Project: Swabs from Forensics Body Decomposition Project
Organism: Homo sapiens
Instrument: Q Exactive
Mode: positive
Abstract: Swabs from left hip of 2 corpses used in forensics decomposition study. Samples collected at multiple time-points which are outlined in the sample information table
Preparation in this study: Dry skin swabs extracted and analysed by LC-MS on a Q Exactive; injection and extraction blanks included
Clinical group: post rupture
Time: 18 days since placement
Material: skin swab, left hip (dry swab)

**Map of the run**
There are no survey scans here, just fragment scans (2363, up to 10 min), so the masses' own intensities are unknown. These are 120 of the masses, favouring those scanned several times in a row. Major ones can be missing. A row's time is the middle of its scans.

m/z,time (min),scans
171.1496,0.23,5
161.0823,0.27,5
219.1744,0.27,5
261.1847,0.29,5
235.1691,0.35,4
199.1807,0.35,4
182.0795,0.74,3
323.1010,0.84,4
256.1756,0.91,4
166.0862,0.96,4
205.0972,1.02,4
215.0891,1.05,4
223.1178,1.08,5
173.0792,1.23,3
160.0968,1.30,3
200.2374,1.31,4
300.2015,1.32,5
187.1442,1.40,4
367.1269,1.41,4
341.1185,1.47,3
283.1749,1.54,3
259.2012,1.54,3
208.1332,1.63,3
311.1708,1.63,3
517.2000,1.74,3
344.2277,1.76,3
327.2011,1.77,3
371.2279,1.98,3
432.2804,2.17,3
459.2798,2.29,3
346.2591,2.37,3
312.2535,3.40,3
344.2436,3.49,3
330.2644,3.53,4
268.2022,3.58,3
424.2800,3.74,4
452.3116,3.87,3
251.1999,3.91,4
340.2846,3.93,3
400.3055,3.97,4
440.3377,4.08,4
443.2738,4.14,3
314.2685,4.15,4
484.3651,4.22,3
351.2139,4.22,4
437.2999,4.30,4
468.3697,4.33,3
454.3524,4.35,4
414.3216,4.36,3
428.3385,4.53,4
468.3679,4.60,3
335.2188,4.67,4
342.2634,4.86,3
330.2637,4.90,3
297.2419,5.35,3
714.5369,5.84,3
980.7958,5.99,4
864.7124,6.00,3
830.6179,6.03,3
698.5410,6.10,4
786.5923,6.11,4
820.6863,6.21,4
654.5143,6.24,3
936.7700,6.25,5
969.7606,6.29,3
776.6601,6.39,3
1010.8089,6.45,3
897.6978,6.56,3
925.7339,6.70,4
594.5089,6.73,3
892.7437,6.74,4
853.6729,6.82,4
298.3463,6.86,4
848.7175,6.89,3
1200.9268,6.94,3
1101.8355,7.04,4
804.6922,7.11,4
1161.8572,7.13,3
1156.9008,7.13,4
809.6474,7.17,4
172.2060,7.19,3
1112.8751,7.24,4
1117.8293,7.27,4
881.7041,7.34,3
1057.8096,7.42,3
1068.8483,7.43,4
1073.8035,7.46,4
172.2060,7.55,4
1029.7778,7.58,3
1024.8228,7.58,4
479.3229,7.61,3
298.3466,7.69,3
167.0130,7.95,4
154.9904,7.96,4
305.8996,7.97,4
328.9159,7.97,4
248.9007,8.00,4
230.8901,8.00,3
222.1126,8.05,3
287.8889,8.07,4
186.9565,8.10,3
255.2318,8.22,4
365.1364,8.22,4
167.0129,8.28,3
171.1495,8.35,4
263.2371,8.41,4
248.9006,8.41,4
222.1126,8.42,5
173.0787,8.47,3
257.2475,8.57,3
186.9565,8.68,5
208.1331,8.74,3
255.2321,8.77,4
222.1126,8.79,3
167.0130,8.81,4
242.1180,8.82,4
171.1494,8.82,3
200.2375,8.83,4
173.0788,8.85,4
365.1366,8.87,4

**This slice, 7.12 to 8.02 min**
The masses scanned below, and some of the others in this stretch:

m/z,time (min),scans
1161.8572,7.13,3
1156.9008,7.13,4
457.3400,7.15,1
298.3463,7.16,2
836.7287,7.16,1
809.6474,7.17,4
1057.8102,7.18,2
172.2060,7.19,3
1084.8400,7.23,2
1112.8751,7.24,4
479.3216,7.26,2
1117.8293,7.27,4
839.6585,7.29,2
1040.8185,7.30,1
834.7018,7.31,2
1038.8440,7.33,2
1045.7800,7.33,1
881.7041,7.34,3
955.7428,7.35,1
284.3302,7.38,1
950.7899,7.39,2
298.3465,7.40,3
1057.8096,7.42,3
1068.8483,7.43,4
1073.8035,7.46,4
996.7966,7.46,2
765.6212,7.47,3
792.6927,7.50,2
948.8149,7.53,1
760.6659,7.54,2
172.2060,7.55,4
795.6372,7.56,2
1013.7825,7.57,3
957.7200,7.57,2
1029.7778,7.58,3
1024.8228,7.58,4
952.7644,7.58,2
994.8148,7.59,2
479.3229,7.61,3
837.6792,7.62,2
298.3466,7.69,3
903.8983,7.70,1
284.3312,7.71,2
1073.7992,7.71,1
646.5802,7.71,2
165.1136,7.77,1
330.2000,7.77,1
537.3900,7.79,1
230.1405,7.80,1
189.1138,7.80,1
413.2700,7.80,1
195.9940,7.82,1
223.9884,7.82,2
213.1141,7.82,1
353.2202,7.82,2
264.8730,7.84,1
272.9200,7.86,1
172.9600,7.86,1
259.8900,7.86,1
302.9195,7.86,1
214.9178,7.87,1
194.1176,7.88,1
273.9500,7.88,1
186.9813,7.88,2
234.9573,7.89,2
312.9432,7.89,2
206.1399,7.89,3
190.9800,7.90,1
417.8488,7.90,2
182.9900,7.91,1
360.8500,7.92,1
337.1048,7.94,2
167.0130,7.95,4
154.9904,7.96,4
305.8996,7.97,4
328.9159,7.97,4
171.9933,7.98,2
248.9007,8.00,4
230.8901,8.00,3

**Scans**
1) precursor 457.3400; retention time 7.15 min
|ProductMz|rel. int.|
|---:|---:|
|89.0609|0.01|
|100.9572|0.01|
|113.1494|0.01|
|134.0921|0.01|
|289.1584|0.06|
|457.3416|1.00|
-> Ion formula probably C24H51NaO4P+. A better scan would help confirm this.

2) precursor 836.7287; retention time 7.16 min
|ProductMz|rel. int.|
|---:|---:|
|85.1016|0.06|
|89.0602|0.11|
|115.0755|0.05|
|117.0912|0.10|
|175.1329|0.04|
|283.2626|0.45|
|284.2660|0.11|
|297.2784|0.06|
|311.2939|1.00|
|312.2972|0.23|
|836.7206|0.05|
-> Small ions: 117.0912 C6H13O2+, 115.0755 C6H11O2+, 89.0602 C4H9O2+, 85.1016 C6H13+.

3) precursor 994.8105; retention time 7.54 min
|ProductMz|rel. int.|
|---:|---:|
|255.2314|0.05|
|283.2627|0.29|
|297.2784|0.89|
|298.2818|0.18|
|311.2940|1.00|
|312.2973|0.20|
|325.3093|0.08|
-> Ion formula probably C55H112NO13+. Estimated probability 0.59.
Ranked candidates for C55H108O13 [M+NH4]+: CCCCCCCCCCCCCCCCCC(=O)OCCOCCOCCOCCOCCOCCOCCOCCOCCOCCOC(=O)CCCCCCCCCCCCCCCC (in silico) 0.22 | none of these 0.78
Peak formulas, by exact mass: m/z 255.2314 C16H31O2+ | m/z 283.2627 C18H35O2+ | m/z 297.2784 C19H37O2+ | m/z 311.2940 C20H39O2+ | m/z 325.3093 C21H41O2+

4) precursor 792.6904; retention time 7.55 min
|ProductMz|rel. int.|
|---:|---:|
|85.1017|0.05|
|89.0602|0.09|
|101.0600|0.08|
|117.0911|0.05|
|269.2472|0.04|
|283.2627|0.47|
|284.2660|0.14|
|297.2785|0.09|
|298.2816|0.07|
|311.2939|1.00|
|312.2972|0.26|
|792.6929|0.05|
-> Small ions: 117.0911 C6H13O2+, 101.0600 C5H9O2+, 89.0602 C4H9O2+.

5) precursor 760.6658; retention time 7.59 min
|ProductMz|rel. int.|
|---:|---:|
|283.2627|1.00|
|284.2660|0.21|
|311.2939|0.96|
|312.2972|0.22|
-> Likely CCCCCCCCCCCCCCCCCC(=O)OCCOCCOCCOCCOCCOC(=O)CCCCCCCCCCCCCCC or a close isomer (C44H86O8, [M+NH4]+). Estimated probability 0.78.
Peak formulas, by exact mass: m/z 283.2627 C18H35O2+ | m/z 311.2939 C20H39O2+

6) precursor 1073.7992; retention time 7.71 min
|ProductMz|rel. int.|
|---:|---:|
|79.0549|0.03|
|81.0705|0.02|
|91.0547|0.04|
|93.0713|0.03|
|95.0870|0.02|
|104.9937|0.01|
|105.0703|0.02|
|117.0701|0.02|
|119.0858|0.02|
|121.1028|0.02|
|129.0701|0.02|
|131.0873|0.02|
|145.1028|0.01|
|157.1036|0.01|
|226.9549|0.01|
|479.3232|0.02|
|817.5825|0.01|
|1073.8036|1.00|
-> Ion formula probably C68H105N4O6+. Estimated probability 0.53.
Peak formulas, by exact mass: m/z 79.0549 C6H7+ | m/z 81.0705 C6H9+ | m/z 91.0547 C7H7+ | m/z 105.0703 C8H9+ | m/z 117.0701 C9H9+ | m/z 119.0858 C9H11+ | m/z 129.0701 C10H9+ | m/z 479.3232 C25H43N4O5+ | m/z 817.5825 C49H77N4O6+ | m/z 1073.8036 C68H105N4O6+ (precursor)

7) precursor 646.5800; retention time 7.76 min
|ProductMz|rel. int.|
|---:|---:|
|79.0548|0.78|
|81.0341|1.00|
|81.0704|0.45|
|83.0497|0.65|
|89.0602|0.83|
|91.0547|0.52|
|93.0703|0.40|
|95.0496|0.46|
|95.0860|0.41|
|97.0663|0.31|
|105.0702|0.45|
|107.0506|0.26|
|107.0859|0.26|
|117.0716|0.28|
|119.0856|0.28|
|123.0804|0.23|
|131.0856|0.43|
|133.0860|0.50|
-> Likely inorganic or metal-containing ion. A better scan would help confirm this. Estimated probability 0.52.

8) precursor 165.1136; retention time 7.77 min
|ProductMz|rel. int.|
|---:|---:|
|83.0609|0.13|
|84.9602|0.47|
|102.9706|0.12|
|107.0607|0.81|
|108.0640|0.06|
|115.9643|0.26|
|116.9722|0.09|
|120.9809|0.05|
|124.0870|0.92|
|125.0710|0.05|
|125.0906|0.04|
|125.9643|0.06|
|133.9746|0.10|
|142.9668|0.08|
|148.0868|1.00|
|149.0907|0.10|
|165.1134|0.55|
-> Ion formula probably C8H13N4+. Estimated probability 0.67.
Peak formulas, by exact mass: m/z 83.0609 C4H7N2+ loss of C4H6N2 | m/z 107.0607 C6H7N2+ loss of C2H6N2 | m/z 124.0870 C6H10N3+ loss of C2H3N | m/z 148.0868 C8H10N3+ loss of NH3 | m/z 165.1134 C8H13N4+ (precursor)

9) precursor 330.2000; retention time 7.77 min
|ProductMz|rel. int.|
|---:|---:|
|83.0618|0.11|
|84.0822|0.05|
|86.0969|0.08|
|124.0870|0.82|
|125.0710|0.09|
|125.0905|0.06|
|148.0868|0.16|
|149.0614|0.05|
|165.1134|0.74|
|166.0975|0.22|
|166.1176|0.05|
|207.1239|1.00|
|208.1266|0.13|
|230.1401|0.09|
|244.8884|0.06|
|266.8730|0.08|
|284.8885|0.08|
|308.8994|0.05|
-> Small ions: 148.0868 C8H10N3+, 124.0870 C6H10N3+, 86.0969 C5H12N+.

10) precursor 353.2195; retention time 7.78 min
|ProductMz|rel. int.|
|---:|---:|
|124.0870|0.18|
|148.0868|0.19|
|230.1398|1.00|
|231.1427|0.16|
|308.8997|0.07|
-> Likely magnesium adduct ion: MgC13H35N3O4S+. Estimated probability 0.71.

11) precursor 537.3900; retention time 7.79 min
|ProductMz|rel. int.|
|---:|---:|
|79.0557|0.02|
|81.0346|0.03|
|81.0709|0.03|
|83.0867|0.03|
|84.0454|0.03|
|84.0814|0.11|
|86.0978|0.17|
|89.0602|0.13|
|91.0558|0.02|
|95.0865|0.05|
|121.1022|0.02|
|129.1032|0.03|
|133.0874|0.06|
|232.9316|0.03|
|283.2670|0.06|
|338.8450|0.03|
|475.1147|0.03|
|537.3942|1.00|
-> Small ions: 129.1032 C6H13N2O+, 121.1022 C9H13+, 89.0602 C4H9O2+, 84.0814 C5H10N+. Commonly read as 89.0602 (polyethylene glycol unit), 84.0814 (lysine or pipecolate immonium), though other structures fit.

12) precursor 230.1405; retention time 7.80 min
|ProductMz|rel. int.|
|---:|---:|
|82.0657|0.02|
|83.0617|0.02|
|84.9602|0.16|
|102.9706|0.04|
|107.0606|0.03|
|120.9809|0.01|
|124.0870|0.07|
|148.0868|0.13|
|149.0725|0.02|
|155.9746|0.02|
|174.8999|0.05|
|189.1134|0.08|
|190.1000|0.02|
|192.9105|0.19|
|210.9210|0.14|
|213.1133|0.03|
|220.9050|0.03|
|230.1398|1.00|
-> Ion formula probably C12H16N5+.

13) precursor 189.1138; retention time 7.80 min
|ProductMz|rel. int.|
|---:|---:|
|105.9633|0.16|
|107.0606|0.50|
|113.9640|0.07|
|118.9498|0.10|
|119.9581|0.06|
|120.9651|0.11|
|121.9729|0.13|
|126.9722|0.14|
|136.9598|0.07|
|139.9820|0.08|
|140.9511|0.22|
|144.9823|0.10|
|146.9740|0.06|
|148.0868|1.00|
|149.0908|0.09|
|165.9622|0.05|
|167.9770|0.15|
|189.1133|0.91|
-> Ion formula probably C10H13N4+. The call may need more than this one scan. Estimated probability 0.67.
Peak formulas, by exact mass: m/z 107.0606 C6H7N2+ loss of C4H6N2 | m/z 148.0868 C8H10N3+ loss of C2H3N | m/z 189.1133 C10H13N4+ (precursor)

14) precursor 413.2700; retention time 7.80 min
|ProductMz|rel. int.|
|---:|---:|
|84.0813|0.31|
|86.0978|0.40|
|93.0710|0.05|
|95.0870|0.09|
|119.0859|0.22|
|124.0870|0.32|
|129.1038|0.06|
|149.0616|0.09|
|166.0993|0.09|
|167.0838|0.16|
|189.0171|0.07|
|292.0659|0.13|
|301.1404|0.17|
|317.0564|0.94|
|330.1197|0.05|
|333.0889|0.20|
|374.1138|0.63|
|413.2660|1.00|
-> Small ions: 124.0870 C6H10N3+, 119.0859 C9H11+, 84.0813 C5H10N+. Commonly read as 84.0813 (lysine or pipecolate immonium), though other structures fit.

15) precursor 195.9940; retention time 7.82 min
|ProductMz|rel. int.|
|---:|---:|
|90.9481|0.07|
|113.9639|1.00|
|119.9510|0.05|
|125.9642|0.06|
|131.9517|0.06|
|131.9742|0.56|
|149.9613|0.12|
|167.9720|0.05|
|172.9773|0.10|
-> Likely inorganic or metal-containing ion. Estimated probability 0.80.

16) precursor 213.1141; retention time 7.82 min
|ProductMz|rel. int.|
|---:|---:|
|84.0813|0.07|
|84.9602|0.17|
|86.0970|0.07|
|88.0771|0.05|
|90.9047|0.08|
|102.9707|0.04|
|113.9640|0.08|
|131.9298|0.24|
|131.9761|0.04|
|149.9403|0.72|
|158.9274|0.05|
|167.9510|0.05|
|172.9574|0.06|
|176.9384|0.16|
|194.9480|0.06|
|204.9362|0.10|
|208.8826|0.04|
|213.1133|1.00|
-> Likely inorganic or metal-containing ion. Estimated probability 0.80.

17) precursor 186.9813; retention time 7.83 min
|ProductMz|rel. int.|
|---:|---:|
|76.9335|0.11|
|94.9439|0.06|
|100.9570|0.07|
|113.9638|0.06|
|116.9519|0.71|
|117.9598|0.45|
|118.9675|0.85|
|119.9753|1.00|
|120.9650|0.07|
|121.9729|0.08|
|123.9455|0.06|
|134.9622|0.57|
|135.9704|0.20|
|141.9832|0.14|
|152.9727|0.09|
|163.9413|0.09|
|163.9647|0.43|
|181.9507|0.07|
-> Likely inorganic or metal-containing ion. Estimated probability 0.80.

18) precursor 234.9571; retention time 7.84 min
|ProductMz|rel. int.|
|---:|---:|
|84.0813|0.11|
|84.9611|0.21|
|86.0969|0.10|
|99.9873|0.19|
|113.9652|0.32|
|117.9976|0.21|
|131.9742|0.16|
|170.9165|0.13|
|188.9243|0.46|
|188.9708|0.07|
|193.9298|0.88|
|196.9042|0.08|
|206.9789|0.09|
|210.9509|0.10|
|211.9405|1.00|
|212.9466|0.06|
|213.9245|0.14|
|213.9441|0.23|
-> Likely inorganic or metal-containing ion. Estimated probability 0.80.

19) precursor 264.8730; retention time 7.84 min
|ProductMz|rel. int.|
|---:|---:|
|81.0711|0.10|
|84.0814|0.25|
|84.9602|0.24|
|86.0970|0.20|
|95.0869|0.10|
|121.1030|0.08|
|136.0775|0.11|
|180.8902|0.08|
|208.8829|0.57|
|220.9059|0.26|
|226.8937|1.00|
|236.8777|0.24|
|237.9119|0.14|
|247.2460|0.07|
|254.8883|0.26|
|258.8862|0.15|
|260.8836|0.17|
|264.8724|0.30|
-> Likely inorganic or metal-containing ion. Estimated probability 0.80.

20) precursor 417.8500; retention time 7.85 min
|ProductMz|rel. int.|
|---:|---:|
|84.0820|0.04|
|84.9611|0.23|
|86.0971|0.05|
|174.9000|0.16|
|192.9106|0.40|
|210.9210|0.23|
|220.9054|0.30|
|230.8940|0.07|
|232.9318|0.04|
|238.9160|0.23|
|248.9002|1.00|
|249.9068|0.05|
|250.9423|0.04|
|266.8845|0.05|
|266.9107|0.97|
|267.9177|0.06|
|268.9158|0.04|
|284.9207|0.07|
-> Likely inorganic or metal-containing ion. Estimated probability 0.80.

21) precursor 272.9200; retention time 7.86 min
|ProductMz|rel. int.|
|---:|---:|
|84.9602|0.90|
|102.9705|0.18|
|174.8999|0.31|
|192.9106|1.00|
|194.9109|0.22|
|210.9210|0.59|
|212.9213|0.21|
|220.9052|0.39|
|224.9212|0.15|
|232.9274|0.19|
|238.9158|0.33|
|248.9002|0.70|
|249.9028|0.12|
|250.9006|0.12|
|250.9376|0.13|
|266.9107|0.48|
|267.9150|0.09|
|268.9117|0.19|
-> Likely inorganic or metal-containing ion. Estimated probability 0.80.

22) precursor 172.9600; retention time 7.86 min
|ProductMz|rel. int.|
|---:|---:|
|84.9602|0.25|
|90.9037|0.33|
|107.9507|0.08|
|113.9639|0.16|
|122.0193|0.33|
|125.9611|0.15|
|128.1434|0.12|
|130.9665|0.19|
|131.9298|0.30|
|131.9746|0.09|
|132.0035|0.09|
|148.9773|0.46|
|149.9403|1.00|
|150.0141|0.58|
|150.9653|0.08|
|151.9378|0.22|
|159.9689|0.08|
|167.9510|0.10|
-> Likely inorganic or metal-containing ion. Estimated probability 0.80.

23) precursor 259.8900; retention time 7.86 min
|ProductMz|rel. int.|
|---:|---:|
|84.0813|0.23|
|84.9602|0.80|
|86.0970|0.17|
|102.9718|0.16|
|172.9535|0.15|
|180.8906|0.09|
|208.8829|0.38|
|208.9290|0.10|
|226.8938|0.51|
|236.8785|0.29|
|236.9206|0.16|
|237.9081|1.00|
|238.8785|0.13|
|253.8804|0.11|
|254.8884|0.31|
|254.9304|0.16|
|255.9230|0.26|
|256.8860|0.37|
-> Likely inorganic or metal-containing ion. Estimated probability 0.80.

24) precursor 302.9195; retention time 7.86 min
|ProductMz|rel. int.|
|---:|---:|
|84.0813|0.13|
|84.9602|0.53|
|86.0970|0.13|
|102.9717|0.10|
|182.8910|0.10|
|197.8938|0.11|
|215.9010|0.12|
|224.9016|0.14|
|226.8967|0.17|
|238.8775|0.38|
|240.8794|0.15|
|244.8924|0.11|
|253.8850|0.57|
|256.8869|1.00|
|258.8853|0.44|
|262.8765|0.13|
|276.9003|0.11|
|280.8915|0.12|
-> Likely inorganic or metal-containing ion. Estimated probability 0.80.

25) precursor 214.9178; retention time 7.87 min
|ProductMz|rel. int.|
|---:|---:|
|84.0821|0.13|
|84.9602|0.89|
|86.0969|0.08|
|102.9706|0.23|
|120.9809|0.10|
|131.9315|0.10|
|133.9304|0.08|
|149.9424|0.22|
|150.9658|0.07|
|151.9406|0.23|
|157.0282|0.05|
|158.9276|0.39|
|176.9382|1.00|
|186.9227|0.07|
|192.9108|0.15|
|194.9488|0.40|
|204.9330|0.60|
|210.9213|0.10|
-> Likely inorganic or metal-containing ion. Estimated probability 0.80.

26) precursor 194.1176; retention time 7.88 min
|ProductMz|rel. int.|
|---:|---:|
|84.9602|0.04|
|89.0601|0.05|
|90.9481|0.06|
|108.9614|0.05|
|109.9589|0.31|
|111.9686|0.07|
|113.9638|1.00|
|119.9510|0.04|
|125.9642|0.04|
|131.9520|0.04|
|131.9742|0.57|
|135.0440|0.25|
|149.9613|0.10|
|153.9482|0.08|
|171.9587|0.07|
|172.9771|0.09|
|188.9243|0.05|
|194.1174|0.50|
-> Ion formula probably C11H16NO2+. Much of the strong signal is not assigned to this ion.

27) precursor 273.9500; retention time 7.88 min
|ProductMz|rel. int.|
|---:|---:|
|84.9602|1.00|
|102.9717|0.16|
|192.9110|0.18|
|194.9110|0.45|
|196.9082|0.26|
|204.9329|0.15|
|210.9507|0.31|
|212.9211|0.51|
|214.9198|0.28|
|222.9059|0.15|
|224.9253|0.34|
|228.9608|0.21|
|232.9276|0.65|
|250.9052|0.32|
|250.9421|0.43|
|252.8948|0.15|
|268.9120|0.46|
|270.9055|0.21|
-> Likely inorganic or metal-containing ion. Estimated probability 0.80.

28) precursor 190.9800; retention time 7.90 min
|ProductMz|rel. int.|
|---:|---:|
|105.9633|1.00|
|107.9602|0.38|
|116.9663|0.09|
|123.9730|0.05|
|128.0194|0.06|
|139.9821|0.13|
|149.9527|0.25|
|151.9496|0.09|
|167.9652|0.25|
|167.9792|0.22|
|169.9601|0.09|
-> Likely inorganic or metal-containing ion. Estimated probability 0.80.

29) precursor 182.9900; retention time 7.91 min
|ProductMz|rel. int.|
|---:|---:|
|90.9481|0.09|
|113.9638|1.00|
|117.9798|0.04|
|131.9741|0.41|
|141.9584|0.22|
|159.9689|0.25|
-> Likely inorganic or metal-containing ion. Estimated probability 0.80.

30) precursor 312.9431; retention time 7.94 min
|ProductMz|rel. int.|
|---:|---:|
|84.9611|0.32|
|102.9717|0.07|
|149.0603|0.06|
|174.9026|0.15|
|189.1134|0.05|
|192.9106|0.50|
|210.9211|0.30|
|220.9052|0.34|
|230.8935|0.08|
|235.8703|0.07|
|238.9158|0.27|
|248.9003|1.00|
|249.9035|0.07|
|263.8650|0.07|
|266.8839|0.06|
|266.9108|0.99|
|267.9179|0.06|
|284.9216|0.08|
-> Likely inorganic or metal-containing ion. Estimated probability 0.80.

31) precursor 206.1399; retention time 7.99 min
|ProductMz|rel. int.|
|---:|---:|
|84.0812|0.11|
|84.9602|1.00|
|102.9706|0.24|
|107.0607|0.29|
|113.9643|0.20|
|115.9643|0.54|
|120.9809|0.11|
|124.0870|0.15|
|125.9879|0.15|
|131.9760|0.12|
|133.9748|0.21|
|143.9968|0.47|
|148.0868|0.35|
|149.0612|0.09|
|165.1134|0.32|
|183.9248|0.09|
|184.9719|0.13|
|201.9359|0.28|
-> Ion formula probably C10H16N5+. The call may need more than this one scan. Much of the strong signal is not assigned to this ion.

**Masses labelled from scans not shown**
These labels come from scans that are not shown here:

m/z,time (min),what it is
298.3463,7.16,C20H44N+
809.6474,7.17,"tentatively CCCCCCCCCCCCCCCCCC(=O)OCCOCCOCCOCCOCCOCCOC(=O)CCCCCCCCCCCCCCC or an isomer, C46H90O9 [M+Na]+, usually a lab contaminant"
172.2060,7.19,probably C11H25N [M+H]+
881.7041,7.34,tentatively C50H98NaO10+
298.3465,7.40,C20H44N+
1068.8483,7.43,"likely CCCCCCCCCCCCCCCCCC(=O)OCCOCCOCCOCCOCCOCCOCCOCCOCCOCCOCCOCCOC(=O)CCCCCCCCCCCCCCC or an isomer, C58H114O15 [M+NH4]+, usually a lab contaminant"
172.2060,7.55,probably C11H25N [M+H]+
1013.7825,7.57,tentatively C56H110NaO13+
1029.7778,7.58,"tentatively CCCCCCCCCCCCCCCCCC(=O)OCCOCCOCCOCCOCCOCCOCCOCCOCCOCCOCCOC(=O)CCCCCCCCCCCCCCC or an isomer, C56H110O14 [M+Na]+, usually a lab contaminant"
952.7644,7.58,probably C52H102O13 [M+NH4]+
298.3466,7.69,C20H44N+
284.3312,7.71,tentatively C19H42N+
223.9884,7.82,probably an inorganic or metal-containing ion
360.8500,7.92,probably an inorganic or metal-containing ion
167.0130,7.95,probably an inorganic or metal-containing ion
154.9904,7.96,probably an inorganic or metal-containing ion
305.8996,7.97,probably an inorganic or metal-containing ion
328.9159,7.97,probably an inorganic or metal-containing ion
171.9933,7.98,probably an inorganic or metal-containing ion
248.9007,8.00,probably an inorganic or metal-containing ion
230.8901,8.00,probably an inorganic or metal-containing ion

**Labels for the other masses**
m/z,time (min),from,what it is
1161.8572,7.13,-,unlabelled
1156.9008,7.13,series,"likely an ethoxylated polymer, one of a series with steps of C2H4O"
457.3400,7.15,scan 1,tentatively C24H51NaO4P+
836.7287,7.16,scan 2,unlabelled
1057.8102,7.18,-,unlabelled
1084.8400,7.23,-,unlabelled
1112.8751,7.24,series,"likely an ethoxylated polymer, one of a series with steps of C2H4O"
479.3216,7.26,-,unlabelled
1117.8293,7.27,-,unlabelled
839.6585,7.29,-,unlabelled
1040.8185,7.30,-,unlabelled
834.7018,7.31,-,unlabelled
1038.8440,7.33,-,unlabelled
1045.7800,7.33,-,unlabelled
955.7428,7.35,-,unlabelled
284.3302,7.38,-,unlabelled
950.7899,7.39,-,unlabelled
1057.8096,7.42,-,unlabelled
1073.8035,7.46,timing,"probably [M+Na]+ of the molecule that gives 1068.8483 (C58H114O15), usually a lab contaminant"
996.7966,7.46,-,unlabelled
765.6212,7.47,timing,"probably [M+Na]+ of the molecule that gives 760.6659 (C44H86O8), usually a lab contaminant"
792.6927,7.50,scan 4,unlabelled
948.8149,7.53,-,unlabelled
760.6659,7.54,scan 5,"likely CCCCCCCCCCCCCCCCCC(=O)OCCOCCOCCOCCOCCOC(=O)CCCCCCCCCCCCCCC or an isomer, C44H86O8 [M+NH4]+, usually a lab contaminant"
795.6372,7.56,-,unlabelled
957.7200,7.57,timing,probably [M+Na]+ of the molecule that gives 952.7644 (C52H102O13)
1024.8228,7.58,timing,"probably [M+NH4]+ of the molecule that gives 1029.7778 (C56H110O14), usually a lab contaminant"
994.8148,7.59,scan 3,tentatively C55H112NO13+
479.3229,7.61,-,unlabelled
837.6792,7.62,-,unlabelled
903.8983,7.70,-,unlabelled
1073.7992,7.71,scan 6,tentatively C68H105N4O6+
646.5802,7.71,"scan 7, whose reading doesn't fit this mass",unlabelled
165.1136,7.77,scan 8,tentatively C8H13N4+
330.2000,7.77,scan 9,unlabelled
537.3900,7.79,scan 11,unlabelled
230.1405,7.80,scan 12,tentatively C12H16N5+
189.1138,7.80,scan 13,tentatively C10H13N4+
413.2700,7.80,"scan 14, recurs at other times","unlabelled (perhaps background, or a peak's tail)"
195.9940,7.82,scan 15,probably an inorganic or metal-containing ion
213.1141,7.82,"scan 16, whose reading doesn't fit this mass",unlabelled
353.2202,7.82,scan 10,probably a magnesium adduct ion
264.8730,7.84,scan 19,probably an inorganic or metal-containing ion
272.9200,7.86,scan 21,probably an inorganic or metal-containing ion
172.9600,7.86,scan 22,probably an inorganic or metal-containing ion
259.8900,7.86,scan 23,probably an inorganic or metal-containing ion
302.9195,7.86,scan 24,probably an inorganic or metal-containing ion
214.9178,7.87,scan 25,probably an inorganic or metal-containing ion
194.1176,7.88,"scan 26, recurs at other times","tentatively C11H16NO2+ (the spectrum may be mixed) (perhaps background, or a peak's tail)"
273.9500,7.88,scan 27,probably an inorganic or metal-containing ion
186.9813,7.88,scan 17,probably an inorganic or metal-containing ion
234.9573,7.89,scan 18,probably an inorganic or metal-containing ion
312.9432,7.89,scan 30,probably an inorganic or metal-containing ion
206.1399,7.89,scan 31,tentatively C10H16N5+ (the spectrum may be mixed)
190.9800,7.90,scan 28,probably an inorganic or metal-containing ion
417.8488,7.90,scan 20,probably an inorganic or metal-containing ion
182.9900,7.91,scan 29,probably an inorganic or metal-containing ion
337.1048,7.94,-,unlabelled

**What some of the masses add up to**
- At 7.43 min, 2 masses probably come from one molecule, likely CCCCCCCCCCCCCCCCCC(=O)OCCOCCOCCOCCOCCOCCOCCOCCOCCOCCOCCOCCOC(=O)CCCCCCCCCCCCCCC or an isomer (C58H114O15), usually a lab contaminant: 1068.8483 [M+NH4]+ and 1073.8035 [M+Na]+.
- At 7.54 min, 2 masses probably come from one molecule, likely CCCCCCCCCCCCCCCCCC(=O)OCCOCCOCCOCCOCCOC(=O)CCCCCCCCCCCCCCC or an isomer (C44H86O8), usually a lab contaminant: 760.6659 [M+NH4]+ and 765.6212 [M+Na]+.
- At 7.58 min, 2 masses probably come from one molecule, tentatively CCCCCCCCCCCCCCCCCC(=O)OCCOCCOCCOCCOCCOCCOCCOCCOCCOCCOCCOC(=O)CCCCCCCCCCCCCCC or an isomer (C56H110O14), usually a lab contaminant: 1029.7778 [M+Na]+ and 1024.8228 [M+NH4]+.
- At 7.58 min, 2 masses probably come from one molecule, C52H102O13: 952.7644 [M+NH4]+ and 957.7200 [M+Na]+.